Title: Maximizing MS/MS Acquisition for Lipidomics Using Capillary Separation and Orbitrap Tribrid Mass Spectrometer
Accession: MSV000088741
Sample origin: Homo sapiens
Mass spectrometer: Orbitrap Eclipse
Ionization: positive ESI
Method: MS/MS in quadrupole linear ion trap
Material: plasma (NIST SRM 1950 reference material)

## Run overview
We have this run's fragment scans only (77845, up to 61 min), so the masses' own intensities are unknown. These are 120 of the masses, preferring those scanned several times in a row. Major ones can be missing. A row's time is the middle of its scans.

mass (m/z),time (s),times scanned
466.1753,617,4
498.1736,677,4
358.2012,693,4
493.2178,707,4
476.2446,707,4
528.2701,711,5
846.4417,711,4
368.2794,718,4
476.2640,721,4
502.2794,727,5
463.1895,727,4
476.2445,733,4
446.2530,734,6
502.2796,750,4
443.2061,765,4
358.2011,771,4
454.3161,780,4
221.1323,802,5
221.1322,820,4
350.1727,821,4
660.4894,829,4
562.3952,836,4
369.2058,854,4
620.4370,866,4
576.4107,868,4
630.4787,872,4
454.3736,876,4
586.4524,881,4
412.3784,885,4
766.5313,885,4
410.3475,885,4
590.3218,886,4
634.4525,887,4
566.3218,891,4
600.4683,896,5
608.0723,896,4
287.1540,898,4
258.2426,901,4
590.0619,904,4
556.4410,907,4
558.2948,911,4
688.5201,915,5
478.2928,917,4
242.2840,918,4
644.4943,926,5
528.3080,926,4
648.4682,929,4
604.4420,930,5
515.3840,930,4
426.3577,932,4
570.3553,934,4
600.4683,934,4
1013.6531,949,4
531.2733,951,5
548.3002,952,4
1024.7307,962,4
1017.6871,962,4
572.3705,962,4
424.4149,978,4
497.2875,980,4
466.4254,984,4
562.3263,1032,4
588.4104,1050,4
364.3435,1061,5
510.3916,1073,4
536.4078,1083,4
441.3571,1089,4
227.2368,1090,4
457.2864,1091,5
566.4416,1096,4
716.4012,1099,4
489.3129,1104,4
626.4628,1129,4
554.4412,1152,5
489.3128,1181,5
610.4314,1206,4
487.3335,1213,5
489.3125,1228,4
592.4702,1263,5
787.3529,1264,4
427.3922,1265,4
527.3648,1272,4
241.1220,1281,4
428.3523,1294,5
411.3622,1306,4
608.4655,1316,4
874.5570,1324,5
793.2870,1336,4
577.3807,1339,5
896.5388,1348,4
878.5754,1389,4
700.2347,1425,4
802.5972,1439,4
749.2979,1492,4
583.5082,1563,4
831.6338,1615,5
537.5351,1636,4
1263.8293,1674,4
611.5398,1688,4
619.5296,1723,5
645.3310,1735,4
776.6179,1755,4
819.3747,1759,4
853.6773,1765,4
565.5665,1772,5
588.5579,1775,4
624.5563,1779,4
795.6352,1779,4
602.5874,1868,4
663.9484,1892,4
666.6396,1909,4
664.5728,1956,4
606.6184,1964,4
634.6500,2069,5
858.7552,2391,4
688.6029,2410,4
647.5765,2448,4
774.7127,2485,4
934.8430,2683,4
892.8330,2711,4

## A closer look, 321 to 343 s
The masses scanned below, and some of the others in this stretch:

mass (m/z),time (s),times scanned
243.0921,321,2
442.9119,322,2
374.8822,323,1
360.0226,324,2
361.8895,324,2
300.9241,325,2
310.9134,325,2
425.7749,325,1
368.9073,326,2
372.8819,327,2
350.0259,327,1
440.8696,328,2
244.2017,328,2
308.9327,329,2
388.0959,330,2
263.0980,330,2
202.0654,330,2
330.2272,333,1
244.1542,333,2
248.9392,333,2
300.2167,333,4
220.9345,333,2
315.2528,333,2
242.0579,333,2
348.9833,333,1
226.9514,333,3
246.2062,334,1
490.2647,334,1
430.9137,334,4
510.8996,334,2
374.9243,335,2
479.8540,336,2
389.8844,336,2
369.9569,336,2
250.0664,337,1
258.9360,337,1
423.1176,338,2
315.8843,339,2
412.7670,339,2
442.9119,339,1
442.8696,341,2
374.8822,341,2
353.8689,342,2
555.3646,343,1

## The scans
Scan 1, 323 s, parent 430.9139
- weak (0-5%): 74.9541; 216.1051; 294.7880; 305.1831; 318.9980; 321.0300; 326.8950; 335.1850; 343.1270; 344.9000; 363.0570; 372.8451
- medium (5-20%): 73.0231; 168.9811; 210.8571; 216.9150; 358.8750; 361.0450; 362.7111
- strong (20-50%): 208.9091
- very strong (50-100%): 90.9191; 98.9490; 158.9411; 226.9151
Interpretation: Reads as salt cluster ion. (p = 0.65)

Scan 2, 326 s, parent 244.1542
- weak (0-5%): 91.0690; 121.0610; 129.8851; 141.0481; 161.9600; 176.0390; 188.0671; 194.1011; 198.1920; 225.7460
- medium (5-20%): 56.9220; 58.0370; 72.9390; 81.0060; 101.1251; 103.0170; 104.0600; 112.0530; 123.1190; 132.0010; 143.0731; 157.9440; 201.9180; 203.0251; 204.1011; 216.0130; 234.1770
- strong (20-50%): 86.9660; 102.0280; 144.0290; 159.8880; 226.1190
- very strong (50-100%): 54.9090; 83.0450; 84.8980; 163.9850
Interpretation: Ion formula probably C12H22NO4+. Much of the strong signal is not assigned to this ion.

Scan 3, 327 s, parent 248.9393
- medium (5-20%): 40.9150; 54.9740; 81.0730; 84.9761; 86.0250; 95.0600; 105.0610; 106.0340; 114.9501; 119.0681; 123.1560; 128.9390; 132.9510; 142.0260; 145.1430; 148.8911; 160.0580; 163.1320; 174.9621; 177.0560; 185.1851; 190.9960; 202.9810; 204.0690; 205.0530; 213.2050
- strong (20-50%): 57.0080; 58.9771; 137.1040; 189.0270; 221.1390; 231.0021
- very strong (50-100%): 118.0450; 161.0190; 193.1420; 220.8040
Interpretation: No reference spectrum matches. No formula scored well.

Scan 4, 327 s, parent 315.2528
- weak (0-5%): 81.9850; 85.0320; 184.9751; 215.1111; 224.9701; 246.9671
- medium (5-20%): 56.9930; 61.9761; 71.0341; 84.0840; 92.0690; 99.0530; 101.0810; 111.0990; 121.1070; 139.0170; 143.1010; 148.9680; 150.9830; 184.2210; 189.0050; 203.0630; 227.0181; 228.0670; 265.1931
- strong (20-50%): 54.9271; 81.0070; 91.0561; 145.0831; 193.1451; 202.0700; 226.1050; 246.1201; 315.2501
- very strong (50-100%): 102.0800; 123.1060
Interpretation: Ion formula probably C18H35O4+. A better scan would help confirm this. Much of the strong signal is not assigned to this ion.

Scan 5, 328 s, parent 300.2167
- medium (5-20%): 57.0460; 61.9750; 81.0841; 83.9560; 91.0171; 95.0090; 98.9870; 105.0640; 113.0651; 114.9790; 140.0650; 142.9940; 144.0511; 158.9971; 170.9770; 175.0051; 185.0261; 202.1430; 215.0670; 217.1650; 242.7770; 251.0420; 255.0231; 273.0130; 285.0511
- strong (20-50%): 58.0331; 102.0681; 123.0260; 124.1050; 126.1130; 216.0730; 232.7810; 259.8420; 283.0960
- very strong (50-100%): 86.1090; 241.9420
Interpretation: Ion formula probably C16H30NO4+. A better scan would help confirm this. Much of the strong signal is not assigned to this ion.

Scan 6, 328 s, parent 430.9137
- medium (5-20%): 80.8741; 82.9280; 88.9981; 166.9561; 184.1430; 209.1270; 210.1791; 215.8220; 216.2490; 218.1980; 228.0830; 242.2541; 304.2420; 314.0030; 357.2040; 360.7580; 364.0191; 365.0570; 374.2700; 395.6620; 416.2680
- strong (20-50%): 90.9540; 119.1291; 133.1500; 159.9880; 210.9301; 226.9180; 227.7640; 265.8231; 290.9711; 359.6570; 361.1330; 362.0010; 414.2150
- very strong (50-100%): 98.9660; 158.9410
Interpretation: Reads as salt cluster ion. A better scan would help confirm this. (p = 0.78)

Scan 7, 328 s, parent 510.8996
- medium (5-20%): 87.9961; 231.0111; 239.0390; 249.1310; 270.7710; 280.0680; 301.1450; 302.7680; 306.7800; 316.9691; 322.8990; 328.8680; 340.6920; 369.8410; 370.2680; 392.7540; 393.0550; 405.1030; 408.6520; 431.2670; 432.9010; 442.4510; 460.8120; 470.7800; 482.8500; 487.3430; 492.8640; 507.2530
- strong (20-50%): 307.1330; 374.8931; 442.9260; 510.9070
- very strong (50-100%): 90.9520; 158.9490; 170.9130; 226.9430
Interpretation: Reads as inorganic or metal-containing ion. (p = 0.65)

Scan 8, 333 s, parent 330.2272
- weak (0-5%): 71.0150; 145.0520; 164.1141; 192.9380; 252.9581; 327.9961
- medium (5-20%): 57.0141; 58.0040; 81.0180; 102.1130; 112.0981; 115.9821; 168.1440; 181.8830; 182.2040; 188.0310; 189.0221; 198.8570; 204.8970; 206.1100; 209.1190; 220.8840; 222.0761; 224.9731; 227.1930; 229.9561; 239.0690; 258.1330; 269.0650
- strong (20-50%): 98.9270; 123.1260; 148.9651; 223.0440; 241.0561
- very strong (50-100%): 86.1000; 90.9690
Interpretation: Ion formula probably C17H32NO5+. A better scan would help confirm this. Much of the strong signal is not assigned to this ion.

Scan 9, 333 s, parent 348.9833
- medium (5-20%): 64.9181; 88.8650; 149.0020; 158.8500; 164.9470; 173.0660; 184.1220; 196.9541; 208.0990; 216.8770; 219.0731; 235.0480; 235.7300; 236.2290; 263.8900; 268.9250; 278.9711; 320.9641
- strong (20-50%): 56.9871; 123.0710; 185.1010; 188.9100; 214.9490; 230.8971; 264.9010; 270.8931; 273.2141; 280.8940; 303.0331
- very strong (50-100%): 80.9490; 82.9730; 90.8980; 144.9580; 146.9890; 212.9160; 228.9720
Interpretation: Reads as inorganic or metal-containing ion. (p = 0.65)

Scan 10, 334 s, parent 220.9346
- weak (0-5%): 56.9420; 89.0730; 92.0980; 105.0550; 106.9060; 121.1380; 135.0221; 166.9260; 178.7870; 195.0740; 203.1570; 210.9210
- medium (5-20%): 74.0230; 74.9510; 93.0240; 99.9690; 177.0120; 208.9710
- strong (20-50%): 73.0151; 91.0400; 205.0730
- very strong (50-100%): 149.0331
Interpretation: Reads as siloxane background ion. A better scan would help confirm this. (p = 0.93)

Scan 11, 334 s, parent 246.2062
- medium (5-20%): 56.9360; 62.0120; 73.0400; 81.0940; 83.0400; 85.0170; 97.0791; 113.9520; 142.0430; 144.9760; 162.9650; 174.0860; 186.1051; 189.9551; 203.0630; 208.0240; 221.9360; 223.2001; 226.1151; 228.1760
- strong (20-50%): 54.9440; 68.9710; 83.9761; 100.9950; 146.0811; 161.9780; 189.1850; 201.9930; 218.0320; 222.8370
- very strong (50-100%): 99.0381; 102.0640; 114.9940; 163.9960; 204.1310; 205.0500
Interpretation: Assigned ions: 189.1850 C11H25O2+, 146.0811 C6H12NO3+. Ion formula probably C13H28NO3+. Much of the strong signal is not assigned to this ion.

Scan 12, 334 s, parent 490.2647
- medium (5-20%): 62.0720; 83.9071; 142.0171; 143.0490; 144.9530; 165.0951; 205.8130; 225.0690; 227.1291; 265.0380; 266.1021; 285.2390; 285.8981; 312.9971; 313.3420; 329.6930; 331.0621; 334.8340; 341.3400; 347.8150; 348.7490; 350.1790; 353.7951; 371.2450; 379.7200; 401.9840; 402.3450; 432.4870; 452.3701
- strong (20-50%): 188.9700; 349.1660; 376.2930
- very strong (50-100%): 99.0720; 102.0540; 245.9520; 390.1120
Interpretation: Assigned ions: 350.1790 C15H28NO8+, 143.0490 C10H7O+, 102.0540 C4H8NO2+. Ion formula probably C23H40NO10+.

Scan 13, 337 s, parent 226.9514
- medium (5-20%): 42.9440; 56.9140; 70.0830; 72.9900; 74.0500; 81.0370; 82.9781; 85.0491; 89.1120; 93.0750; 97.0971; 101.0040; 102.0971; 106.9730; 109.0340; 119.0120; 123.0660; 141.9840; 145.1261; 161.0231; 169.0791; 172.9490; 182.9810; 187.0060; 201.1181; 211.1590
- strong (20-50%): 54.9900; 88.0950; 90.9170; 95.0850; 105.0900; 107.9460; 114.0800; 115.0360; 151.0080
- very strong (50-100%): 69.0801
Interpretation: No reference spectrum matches. No formula scored well.

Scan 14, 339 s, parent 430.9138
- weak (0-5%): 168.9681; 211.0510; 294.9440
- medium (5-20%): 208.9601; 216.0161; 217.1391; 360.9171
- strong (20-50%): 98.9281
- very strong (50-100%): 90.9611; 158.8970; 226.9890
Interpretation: Reads as salt cluster ion. (p = 0.65)

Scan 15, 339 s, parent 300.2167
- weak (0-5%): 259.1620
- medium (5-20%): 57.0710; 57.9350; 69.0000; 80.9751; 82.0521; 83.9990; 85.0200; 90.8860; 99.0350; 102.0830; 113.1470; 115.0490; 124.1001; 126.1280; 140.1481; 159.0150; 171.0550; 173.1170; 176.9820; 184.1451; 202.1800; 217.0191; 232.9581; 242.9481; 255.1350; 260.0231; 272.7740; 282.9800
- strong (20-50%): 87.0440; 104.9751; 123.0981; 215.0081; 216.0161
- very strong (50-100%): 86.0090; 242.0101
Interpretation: Peaks explained: 202.1800 C11H24NO2+, 173.1170 C9H17O3+, 126.1280 C8H16N+, 87.0440 C4H7O2+. Ion formula probably C16H30NO4+. Much of the strong signal is not assigned to this ion.

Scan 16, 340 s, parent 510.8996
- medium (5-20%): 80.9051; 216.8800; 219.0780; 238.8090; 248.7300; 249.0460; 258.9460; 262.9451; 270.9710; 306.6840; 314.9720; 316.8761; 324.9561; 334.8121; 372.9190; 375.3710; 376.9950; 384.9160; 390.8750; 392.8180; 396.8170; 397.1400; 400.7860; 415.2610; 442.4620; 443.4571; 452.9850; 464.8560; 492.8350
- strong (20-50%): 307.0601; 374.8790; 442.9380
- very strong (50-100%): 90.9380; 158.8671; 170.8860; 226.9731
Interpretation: Reads as inorganic or metal-containing ion. (p = 0.65)

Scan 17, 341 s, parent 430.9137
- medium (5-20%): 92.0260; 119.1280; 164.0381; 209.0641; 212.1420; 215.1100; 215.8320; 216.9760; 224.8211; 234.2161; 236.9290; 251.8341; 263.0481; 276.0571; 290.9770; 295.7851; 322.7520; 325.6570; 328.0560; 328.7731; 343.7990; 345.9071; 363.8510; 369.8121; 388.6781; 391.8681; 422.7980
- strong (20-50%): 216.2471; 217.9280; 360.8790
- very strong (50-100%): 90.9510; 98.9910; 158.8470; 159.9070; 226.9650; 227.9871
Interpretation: Reads as salt cluster ion. (p = 0.65)

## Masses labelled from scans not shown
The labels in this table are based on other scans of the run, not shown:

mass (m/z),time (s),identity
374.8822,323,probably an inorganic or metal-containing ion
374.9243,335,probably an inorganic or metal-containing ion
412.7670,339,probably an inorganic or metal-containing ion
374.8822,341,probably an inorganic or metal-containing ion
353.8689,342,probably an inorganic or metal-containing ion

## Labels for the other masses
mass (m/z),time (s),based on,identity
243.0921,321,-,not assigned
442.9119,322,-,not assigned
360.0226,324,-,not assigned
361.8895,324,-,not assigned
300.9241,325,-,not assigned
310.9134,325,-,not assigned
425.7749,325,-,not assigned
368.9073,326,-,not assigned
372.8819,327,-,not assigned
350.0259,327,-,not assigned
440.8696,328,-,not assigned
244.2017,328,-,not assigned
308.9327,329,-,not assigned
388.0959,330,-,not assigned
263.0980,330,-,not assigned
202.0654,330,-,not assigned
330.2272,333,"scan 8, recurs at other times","tentatively C17H32NO5+ (the spectrum may be mixed) (perhaps background, or a peak's tail)"
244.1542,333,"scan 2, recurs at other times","tentatively C12H22NO4+ (the spectrum may be mixed) (perhaps background, or a peak's tail)"
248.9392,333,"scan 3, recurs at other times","not assigned (perhaps background, or a peak's tail)"
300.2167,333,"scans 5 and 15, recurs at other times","tentatively C16H30NO4+ (the spectrum may be mixed) (perhaps background, or a peak's tail)"
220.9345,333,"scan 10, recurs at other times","probably a siloxane background ion (perhaps background, or a peak's tail)"
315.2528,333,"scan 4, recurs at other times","tentatively C18H35O4+ (the spectrum may be mixed) (perhaps background, or a peak's tail)"
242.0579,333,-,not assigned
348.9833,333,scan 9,probably an inorganic or metal-containing ion
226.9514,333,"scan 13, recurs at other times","not assigned (perhaps background, or a peak's tail)"
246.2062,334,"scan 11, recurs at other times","tentatively C13H28NO3+ (the spectrum may be mixed) (perhaps background, or a peak's tail)"
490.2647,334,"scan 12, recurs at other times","tentatively C23H40NO10+ (perhaps background, or a peak's tail)"
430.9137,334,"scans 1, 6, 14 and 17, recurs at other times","probably a salt cluster ion (perhaps background, or a peak's tail)"
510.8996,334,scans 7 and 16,probably an inorganic or metal-containing ion
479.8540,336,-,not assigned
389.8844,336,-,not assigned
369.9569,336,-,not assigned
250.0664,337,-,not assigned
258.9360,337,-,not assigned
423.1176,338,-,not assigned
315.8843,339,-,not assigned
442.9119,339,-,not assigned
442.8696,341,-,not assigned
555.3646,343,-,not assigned